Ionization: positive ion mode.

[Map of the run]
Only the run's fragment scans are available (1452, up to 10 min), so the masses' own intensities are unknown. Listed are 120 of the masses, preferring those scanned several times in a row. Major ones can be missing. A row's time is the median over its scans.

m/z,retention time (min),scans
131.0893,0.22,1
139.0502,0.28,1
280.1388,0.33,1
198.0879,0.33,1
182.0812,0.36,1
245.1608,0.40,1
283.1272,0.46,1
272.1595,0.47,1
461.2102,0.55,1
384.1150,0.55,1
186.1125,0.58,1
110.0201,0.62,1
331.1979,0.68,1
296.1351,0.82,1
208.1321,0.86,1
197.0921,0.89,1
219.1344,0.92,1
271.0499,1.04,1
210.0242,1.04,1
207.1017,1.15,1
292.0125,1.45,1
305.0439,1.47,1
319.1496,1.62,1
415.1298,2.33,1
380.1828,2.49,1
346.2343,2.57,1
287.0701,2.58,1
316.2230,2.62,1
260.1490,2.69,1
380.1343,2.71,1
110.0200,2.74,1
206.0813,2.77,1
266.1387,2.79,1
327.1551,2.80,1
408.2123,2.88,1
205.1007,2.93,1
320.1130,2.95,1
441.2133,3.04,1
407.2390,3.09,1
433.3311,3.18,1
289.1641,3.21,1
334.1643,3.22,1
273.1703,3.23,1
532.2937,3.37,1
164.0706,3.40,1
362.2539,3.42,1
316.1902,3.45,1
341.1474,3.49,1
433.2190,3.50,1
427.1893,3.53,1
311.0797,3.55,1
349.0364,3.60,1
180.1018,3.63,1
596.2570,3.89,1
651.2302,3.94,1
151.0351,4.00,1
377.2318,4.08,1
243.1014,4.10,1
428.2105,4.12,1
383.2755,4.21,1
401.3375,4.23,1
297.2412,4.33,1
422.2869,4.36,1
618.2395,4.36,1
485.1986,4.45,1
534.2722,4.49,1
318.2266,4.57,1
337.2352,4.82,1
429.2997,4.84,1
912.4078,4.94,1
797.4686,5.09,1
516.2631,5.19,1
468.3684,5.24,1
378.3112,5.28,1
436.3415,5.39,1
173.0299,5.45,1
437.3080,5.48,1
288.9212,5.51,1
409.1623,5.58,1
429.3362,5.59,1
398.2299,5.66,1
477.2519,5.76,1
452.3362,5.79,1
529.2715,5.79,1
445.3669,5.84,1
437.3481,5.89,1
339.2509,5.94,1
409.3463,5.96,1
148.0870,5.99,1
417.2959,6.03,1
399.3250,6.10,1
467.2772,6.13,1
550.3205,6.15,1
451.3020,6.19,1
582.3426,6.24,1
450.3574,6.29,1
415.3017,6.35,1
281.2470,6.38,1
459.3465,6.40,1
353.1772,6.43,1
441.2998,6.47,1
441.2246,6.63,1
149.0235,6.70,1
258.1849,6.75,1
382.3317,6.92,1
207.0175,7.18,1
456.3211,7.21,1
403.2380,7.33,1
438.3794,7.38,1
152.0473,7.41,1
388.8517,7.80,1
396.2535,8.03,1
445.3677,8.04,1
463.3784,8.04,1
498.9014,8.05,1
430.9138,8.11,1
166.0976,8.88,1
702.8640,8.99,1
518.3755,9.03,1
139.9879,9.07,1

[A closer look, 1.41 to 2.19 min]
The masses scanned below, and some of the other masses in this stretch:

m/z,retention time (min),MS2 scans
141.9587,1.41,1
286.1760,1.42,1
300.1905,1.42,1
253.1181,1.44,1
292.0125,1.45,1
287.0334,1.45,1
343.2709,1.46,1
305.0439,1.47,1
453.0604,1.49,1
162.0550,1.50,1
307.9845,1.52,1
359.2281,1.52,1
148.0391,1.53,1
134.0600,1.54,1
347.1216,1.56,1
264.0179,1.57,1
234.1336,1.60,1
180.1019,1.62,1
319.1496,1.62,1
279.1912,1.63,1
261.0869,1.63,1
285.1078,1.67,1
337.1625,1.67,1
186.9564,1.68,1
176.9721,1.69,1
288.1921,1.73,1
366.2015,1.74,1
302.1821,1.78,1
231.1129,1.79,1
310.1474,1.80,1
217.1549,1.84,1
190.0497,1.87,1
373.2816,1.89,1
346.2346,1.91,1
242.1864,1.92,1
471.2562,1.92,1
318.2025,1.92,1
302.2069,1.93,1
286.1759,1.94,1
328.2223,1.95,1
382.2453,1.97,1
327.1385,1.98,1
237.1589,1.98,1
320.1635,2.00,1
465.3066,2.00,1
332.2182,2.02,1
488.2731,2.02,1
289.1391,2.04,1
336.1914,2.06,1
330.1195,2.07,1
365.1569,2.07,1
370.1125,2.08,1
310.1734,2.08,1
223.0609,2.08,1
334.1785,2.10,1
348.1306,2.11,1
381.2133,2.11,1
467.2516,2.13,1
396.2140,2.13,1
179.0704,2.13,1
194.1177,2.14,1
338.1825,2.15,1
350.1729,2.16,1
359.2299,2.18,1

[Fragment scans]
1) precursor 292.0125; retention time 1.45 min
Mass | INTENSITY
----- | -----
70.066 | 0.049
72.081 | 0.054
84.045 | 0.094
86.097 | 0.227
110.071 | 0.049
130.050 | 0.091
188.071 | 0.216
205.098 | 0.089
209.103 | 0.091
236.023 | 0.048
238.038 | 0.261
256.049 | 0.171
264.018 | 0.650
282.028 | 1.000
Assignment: Precursor loses CO to 264.018. Fragments with one fitting formula: 130.050 C5H8NO3+, 86.097 C5H12N+, 84.045 C4H6NO+, 72.081 C4H10N+. No confident formula. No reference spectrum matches.

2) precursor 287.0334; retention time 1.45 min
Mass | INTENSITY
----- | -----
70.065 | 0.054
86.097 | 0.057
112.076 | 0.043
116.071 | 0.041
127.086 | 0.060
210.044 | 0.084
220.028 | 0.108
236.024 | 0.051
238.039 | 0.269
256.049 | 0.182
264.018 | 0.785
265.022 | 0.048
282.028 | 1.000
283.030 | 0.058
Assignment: Fragments with one fitting formula: 86.097 C5H12N+, 70.065 C4H8N+. No confident formula. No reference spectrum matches.

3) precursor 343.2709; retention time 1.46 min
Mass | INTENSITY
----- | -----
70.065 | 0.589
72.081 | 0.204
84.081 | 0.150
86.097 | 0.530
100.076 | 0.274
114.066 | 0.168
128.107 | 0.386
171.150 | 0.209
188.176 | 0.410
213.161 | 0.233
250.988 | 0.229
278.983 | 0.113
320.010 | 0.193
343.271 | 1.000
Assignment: Likely formula C17H34N4O3 ([M+H]+, ion C17H35N4O3+).
Fragment ions: 343.271 C17H35N4O3+ (precursor) | 213.161 C11H21N2O2+ | 188.176 C9H22N3O+ | 171.150 C9H19N2O+ | 128.107 C7H14NO+ | 114.066 C4H8N3O+ | 100.076 C5H10NO+ | 86.097 C5H12N+ | 84.081 C5H10N+ | 72.081 C4H10N+ | 70.065 C4H8N+

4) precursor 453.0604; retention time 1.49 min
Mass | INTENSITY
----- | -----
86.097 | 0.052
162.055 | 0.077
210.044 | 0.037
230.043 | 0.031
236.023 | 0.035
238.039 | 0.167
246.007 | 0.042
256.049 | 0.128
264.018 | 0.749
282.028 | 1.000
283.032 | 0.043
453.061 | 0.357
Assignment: Candidate ion formulas, none certain: C18H17N2O10S+ 0.63. If right, neutral C18H16N2O10S, [M+H]+. Under C18H17N2O10S+: assigned product ions: 282.028 C8H12NO8S+, 264.018 C8H10NO7S+, 246.007 C8H8NO6S+, 162.055 C9H8NO2+. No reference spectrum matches.

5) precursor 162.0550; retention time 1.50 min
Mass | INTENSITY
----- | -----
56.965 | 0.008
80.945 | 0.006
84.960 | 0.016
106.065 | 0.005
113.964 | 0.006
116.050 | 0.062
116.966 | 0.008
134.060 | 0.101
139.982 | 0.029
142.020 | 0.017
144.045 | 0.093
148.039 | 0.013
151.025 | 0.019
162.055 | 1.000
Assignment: Likely formula C9H7NO2 ([M+H]+, ion C9H8NO2+).
Fragment ions: 162.055 C9H8NO2+ (precursor) | 148.039 C8H6NO2+ (CH2 lost) | 144.045 C9H6NO+ (H2O lost) | 134.060 C8H8NO+ (CO lost) | 116.050 C8H6N+ (CH2O2 lost) | 106.065 C7H8N+ (C2O2 lost)

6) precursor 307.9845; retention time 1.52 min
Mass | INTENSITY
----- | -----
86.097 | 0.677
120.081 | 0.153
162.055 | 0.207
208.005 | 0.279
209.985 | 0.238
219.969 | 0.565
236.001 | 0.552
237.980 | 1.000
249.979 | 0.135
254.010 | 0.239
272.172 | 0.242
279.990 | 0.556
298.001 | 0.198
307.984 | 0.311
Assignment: Reads as iron adduct ion (FeC11H10NO6+). A better scan would help confirm this.

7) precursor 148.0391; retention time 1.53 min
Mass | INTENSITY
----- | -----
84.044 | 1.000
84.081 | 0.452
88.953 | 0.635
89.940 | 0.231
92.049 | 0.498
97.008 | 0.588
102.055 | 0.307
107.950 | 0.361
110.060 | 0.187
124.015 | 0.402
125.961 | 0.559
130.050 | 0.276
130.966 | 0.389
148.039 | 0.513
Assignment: Best ion formula, uncertain: C8H6NO2+. Much of the strong signal is not assigned to this ion.

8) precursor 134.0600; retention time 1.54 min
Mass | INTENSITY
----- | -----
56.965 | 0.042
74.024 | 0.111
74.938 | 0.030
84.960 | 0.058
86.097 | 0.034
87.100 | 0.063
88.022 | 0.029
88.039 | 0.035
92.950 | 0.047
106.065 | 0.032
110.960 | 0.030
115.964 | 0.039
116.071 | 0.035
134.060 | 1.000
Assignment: Likely formula C8H7NO ([M+H]+, ion C8H8NO+).

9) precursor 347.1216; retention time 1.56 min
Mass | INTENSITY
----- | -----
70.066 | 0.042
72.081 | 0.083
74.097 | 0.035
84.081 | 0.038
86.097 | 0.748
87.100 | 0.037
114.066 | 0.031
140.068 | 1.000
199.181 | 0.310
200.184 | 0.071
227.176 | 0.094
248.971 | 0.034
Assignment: Best ion formula, uncertain: C15H20N2NaO6+.
Fragment ions: 140.068 C5H11NNaO2+ | 86.097 C5H12N+ | 72.081 C4H10N+ | 70.066 C4H8N+
Structure candidates for C15H20N2O6 [M+Na]+, most likely first: CC(C)C(NC(=O)NC(Cc1ccc(O)cc1)C(=O)O)C(=O)O (in silico) 0.10 | something else 0.90

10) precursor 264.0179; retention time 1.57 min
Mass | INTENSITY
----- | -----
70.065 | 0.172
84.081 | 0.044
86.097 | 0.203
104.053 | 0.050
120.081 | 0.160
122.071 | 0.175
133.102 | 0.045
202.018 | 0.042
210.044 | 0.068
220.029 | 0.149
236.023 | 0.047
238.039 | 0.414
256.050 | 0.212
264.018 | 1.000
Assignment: Precursor loses CO to 236.023, CO2 to 220.029. Fragments with one fitting formula: 70.065 C4H8N+. No confident formula. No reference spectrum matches.

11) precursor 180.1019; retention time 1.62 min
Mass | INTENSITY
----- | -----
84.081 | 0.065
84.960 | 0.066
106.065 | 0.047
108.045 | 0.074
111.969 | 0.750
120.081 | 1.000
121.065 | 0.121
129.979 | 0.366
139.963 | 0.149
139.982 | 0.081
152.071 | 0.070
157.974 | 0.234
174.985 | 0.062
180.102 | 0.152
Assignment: [M+H]+ of C10H13NO2, probably Methyl l-phenylalaninate, COC(=O)C(N)Cc1ccccc1. Much of the strong signal is not assigned to this ion.

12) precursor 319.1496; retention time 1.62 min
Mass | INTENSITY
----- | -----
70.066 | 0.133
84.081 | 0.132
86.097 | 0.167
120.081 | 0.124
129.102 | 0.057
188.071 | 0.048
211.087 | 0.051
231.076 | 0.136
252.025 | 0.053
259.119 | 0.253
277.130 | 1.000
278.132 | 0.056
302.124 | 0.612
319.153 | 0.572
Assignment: Best ion formula, uncertain: C14H19N6O3+. A better scan would help confirm this.
Fragment ions: 319.153 C14H19N6O3+ (precursor) | 302.124 C14H16N5O3+ (NH3 lost) | 277.130 C13H17N4O3+ (CH2N2 lost) | 259.119 C13H15N4O2+ (CH4N2O lost) | 231.076 C12H11N2O3+ (C2H8N4 lost) | 188.071 C11H10NO2+ | 129.102 C6H13N2O+ | 120.081 C8H10N+ | 86.097 C5H12N+ | 84.081 C5H10N+ | 70.066 C4H8N+

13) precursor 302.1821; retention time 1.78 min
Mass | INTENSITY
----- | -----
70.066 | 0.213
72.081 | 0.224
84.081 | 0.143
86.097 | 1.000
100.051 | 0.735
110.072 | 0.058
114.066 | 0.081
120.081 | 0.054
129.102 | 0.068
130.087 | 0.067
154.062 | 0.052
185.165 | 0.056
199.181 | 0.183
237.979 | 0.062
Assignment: Fragments with one fitting formula: 129.102 C6H13N2O+, 100.051 C3H6N3O+, 86.097 C5H12N+, 84.081 C5H10N+, 72.081 C4H10N+, 70.066 C4H8N+. Candidate ion formulas, none certain: C12H24N5O4+ 0.32. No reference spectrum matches.

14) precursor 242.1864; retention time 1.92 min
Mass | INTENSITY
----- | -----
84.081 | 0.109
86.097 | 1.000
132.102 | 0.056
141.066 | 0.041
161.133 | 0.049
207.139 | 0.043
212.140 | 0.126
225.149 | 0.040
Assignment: Fragments with one fitting formula: 132.102 C6H14NO2+, 86.097 C5H12N+, 84.081 C5H10N+. Candidate ion formulas, none certain: C12H24N3O2+ 0.34. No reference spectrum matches.

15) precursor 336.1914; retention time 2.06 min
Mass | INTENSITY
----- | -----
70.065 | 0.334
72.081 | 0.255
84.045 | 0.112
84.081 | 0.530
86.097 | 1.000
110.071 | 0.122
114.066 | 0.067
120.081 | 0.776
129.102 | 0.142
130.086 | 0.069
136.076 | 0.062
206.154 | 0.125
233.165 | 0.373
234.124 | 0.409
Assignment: [M+H]+ of C17H25N3O4; a weak lead is Phe-Leu-Gly, CC(C)CC(NC(=O)C(N)Cc1ccccc1)C(=O)NCC(=O)O or something close to it.
Fragment ions: 234.124 C12H16N3O2+ | 233.165 C14H21N2O+ | 206.154 C13H20NO+ | 136.076 C8H10NO+ | 130.086 C6H12NO2+ | 129.102 C6H13N2O+ | 120.081 C8H10N+ | 114.066 C4H8N3O+ | 110.071 C5H8N3+ | 86.097 C5H12N+ | 84.081 C5H10N+ | 84.045 C4H6NO+ | 72.081 C4H10N+ | 70.065 C4H8N+

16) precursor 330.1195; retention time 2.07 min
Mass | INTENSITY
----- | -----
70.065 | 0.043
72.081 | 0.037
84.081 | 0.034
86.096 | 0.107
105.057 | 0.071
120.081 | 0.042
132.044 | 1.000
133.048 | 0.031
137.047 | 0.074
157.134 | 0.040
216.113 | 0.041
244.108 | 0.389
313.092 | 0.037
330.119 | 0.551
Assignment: Fragments with one fitting formula: 86.096 C5H12N+. No confident formula. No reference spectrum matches.

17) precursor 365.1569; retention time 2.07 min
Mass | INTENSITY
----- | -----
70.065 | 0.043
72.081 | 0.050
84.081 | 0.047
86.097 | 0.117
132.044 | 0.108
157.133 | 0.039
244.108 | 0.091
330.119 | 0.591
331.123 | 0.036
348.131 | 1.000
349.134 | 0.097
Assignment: Ion formula C15H21N6O5+; adduct and structure open. A better scan would help confirm this.
Fragment ions: 348.131 C15H18N5O5+ (NH3 lost) | 330.119 C15H16N5O4+ (H2O + NH3 lost) | 244.108 C13H14N3O2+ | 132.044 C8H6NO+ | 86.097 C5H12N+ | 84.081 C5H10N+ | 72.081 C4H10N+ | 70.065 C4H8N+

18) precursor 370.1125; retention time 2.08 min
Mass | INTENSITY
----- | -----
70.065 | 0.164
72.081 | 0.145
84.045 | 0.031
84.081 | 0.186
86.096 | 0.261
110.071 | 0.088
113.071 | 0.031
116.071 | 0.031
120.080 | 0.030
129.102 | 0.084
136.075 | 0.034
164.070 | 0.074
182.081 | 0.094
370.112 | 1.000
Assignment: Best ion formula, uncertain: C15H17N5NaO5+. This ion alone may not settle the call.
Fragment ions: 370.112 C15H17N5NaO5+ (precursor) | 182.081 C9H12NO3+ | 164.070 C9H10NO2+ | 136.075 C8H10NO+ | 129.102 C6H13N2O+ | 120.080 C8H10N+ | 116.071 C5H10NO2+ | 113.071 C5H9N2O+ | 110.071 C5H8N3+ | 86.096 C5H12N+ | 84.081 C5H10N+ | 84.045 C4H6NO+ | 72.081 C4H10N+ | 70.065 C4H8N+

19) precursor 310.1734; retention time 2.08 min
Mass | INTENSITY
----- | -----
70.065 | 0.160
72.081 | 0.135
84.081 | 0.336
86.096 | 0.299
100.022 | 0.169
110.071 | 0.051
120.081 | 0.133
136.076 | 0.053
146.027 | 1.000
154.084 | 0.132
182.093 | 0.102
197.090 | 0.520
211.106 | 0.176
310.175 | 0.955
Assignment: Likely formula C13H25N3O4 ([M+Na]+, ion C13H25N3NaO4+).
Fragment ions: 310.175 C13H25N3NaO4+ (precursor) | 211.106 C8H16N2NaO3+ (C5H9NO lost) | 197.090 C7H14N2NaO3+ | 182.093 C8H12N3O2+ | 154.084 C6H13NNaO2+ | 136.076 C8H10NO+ | 120.081 C8H10N+ | 110.071 C5H8N3+ | 86.096 C5H12N+ | 84.081 C5H10N+ | 72.081 C4H10N+ | 70.065 C4H8N+

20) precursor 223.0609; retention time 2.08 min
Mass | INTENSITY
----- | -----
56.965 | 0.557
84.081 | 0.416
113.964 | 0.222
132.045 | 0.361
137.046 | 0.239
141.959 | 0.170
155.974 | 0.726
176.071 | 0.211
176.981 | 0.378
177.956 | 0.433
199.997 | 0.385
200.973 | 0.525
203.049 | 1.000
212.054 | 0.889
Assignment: Reads as iron adduct ion (FeC5H17N3O3+).

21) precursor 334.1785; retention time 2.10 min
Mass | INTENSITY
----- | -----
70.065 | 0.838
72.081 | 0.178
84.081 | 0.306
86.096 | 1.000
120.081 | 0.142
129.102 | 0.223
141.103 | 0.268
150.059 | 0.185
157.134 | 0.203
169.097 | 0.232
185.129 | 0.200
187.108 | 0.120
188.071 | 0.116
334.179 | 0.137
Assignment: Best ion formula, uncertain: C17H24N3O4+.
Fragment ions: 334.179 C17H24N3O4+ (precursor) | 188.071 C11H10NO2+ | 187.108 C8H15N2O3+ | 185.129 C9H17N2O2+ | 169.097 C8H13N2O2+ | 157.134 C8H17N2O+ | 141.103 C7H13N2O+ | 129.102 C6H13N2O+ | 120.081 C8H10N+ | 86.096 C5H12N+ | 84.081 C5H10N+ | 72.081 C4H10N+ | 70.065 C4H8N+

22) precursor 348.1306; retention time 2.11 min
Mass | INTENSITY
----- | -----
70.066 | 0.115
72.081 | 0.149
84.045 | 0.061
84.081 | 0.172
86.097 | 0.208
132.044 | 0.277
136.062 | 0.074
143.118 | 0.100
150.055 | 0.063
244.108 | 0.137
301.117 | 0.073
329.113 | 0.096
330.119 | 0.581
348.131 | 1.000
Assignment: Best ion formula, uncertain: C15H18N5O5+. This ion alone may not settle the call.
Fragment ions: 348.131 C15H18N5O5+ (precursor) | 330.119 C15H16N5O4+ (H2O lost) | 329.113 C15H15N5O4+• | 301.117 C14H15N5O3+• | 244.108 C13H14N3O2+ | 150.055 C8H8NO2+ | 136.062 C5H6N5+ | 132.044 C8H6NO+ | 86.097 C5H12N+ | 84.081 C5H10N+ | 84.045 C4H6NO+ | 72.081 C4H10N+ | 70.066 C4H8N+

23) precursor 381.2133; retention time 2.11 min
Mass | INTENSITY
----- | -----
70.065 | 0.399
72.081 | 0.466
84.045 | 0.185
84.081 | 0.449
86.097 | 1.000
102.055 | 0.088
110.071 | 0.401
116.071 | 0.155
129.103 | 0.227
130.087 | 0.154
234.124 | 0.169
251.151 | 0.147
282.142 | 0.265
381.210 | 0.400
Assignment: Best ion formula, uncertain: C18H29N4O5+. This ion alone may not settle the call.
Fragment ions: 381.210 C18H29N4O5+ (precursor) | 251.151 C12H19N4O2+ | 234.124 C12H16N3O2+ | 130.087 C6H12NO2+ | 129.103 C6H13N2O+ | 116.071 C5H10NO2+ | 110.071 C5H8N3+ | 102.055 C4H8NO2+ | 86.097 C5H12N+ | 84.081 C5H10N+ | 84.045 C4H6NO+ | 72.081 C4H10N+ | 70.065 C4H8N+

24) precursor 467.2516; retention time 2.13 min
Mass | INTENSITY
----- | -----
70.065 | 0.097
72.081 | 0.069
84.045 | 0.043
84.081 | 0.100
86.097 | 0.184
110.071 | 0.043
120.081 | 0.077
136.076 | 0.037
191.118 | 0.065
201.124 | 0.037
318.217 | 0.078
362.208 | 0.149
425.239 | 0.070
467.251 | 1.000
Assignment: Best ion formula, uncertain: C22H35N4O7+.
Fragment ions: 467.251 C22H35N4O7+ (precursor) | 425.239 C20H33N4O6+ (C2H2O lost) | 362.208 C19H28N3O4+ | 318.217 C18H28N3O2+ | 201.124 C9H17N2O3+ | 191.118 C11H15N2O+ | 136.076 C8H10NO+ | 120.081 C8H10N+ | 110.071 C5H8N3+ | 86.097 C5H12N+ | 84.081 C5H10N+ | 84.045 C4H6NO+ | 72.081 C4H10N+ | 70.065 C4H8N+

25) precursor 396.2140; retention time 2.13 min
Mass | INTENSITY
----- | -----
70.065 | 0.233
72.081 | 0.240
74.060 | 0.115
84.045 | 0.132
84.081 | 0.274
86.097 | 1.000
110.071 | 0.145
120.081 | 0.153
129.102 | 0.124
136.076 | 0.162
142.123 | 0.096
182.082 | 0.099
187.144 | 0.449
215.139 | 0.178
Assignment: Likely formula C19H29N3O6 ([M+H]+, ion C19H30N3O6+). Likely class: Polypeptides.
Fragment ions: 215.139 C10H19N2O3+ | 187.144 C9H19N2O2+ | 182.082 C9H12NO3+ | 142.123 C8H16NO+ | 136.076 C8H10NO+ | 129.102 C6H13N2O+ | 120.081 C8H10N+ | 110.071 C5H8N3+ | 86.097 C5H12N+ | 84.081 C5H10N+ | 84.045 C4H6NO+ | 74.060 C3H8NO+ | 72.081 C4H10N+ | 70.065 C4H8N+
Structure candidates for C19H29N3O6 [M+H]+, most likely first: Thr-Leu-Tyr, CC(C)CC(NC(=O)C(N)C(C)O)C(=O)NC(Cc1ccc(O)cc1)C(=O)O 0.27 | Thr-Ile-Tyr, CCC(C)C(NC(=O)C(N)C(C)O)C(=O)NC(Cc1ccc(O)cc1)C(=O)O 0.11 | something else 0.62

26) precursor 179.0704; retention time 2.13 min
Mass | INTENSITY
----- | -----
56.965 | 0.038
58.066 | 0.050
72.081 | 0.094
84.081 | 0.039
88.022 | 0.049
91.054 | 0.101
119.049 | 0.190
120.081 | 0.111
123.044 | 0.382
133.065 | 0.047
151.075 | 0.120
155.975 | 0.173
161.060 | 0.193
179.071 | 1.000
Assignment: Precursor loses H2O to 161.060, CO to 151.075, CH2O2 to 133.065, C2H4O2 to 119.049. Fragments with one fitting formula: 91.054 C7H7+, 72.081 C4H10N+, 58.066 C3H8N+. No confident formula. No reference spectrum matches.

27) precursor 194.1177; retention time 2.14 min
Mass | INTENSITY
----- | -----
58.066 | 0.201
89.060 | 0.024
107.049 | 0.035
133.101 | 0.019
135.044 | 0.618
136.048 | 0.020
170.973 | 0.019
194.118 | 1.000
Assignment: [M]+ of C11H16NO2; best candidate, uncertain: (4-carboxyphenyl)methyl-trimethylazanium, C[N+](C)(C)Cc1ccc(C(=O)O)cc1.
Fragment ions: 194.118 C11H16NO2+ (precursor) | 135.044 C8H7O2+ (C3H9N lost) | 107.049 C7H7O+ (C4H9NO lost) | 58.066 C3H8N+
Structure candidates for C11H16NO2 [M]+, most likely first: (4-carboxyphenyl)methyl-trimethylazanium, C[N+](C)(C)Cc1ccc(C(=O)O)cc1 0.57 | (3-carboxyphenyl)methyl-trimethylazanium, C[N+](C)(C)Cc1cccc(C(=O)O)c1 0.06 | something else 0.37

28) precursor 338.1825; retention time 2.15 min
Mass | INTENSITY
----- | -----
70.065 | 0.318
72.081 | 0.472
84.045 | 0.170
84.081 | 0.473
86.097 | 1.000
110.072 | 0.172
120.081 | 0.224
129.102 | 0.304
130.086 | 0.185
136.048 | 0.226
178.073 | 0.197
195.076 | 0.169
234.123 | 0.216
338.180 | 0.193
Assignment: Fragments with one fitting formula: 120.081 C8H10N+, 86.097 C5H12N+, 84.081 C5H10N+, 84.045 C4H6NO+, 72.081 C4H10N+, 70.065 C4H8N+. No confident formula. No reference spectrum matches.

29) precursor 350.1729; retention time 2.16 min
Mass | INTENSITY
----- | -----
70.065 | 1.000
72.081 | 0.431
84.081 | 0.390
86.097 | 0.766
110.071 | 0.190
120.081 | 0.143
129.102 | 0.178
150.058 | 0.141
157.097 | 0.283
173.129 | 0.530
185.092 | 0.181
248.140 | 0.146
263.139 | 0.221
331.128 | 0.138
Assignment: Likely formula C14H27N3O5S ([M+H]+, ion C14H28N3O5S+). Likely class: Carboxylic acids and derivatives.
Fragment ions: 263.139 C14H19N2O3+ | 248.140 C13H18N3O2+ | 185.092 C8H13N2O3+ | 173.129 C8H17N2O2+ | 157.097 C7H13N2O2+ | 150.058 C5H12NO2S+ | 129.102 C6H13N2O+ | 120.081 C8H10N+ | 110.071 C5H8N3+ | 86.097 C5H12N+ | 84.081 C5H10N+ | 72.081 C4H10N+ | 70.065 C4H8N+

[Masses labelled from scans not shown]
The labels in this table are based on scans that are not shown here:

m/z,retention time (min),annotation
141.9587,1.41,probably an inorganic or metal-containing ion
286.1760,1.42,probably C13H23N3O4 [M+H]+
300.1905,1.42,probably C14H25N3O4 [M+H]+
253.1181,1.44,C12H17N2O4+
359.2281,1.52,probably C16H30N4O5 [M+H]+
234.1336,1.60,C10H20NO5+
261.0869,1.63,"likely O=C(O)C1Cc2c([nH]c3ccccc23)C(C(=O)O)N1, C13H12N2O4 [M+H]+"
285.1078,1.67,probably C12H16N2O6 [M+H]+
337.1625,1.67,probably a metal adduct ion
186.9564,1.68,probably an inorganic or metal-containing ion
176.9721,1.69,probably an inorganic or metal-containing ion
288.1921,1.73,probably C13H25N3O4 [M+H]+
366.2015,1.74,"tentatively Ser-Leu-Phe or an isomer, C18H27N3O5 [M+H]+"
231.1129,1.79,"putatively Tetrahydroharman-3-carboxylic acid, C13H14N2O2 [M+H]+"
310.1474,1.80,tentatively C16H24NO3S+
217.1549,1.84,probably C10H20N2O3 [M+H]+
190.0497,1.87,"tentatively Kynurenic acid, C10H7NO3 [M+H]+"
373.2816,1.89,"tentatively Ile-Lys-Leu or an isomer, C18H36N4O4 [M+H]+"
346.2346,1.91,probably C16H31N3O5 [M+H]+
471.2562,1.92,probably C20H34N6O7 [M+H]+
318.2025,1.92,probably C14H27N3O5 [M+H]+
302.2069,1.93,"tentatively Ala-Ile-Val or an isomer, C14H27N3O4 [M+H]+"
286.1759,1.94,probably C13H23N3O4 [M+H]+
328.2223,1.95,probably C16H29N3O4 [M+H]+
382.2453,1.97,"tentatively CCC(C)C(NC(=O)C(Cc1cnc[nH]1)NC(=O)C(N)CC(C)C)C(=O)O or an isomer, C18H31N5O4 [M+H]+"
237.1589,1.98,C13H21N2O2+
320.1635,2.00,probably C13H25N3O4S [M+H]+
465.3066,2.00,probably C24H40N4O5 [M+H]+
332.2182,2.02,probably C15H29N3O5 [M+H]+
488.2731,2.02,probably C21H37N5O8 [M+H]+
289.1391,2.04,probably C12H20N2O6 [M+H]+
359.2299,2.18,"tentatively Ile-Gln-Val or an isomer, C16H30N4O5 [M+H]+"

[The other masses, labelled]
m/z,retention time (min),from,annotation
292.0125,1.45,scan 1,unlabelled
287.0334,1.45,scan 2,unlabelled
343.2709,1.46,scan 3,probably C17H34N4O3 [M+H]+
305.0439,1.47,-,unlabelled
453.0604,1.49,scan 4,unlabelled
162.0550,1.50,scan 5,probably C9H7NO2 [M+H]+
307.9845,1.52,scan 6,probably an iron adduct ion
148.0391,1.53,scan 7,tentatively C8H6NO2+ (the spectrum may be mixed)
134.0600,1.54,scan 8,probably C8H7NO [M+H]+
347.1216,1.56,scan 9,tentatively C15H20N2NaO6+
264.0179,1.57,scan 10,unlabelled
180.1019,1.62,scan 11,"likely Methyl l-phenylalaninate, C10H13NO2 [M+H]+ (the spectrum may be mixed)"
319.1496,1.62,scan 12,tentatively C14H19N6O3+
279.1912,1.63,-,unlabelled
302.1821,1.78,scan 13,unlabelled
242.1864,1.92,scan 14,unlabelled
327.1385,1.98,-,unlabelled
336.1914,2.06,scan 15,"tentatively Phe-Leu-Gly or an isomer, C17H25N3O4 [M+H]+"
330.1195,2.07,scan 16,unlabelled
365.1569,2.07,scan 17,probably C15H21N6O5+
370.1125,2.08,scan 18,tentatively C15H17N5NaO5+
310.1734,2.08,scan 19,probably C13H25N3O4 [M+Na]+
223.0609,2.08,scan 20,probably an iron adduct ion
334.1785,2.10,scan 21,tentatively C17H24N3O4+
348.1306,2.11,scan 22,tentatively C15H18N5O5+
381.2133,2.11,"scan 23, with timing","tentatively C18H29N4O5+, though it may just be [M+Na]+ of the molecule that gives 359.2299 (tentatively Ile-Gln-Val or an isomer)"
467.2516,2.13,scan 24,tentatively C22H35N4O7+
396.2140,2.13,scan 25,probably C19H29N3O6 [M+H]+
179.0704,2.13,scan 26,unlabelled
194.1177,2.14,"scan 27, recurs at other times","tentatively (4-carboxyphenyl)methyl-trimethylazanium, C11H16NO2 [M]+, usually a lab contaminant (perhaps background, or a peak's tail)"
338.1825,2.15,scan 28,unlabelled
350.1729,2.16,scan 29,probably C14H27N3O5S [M+H]+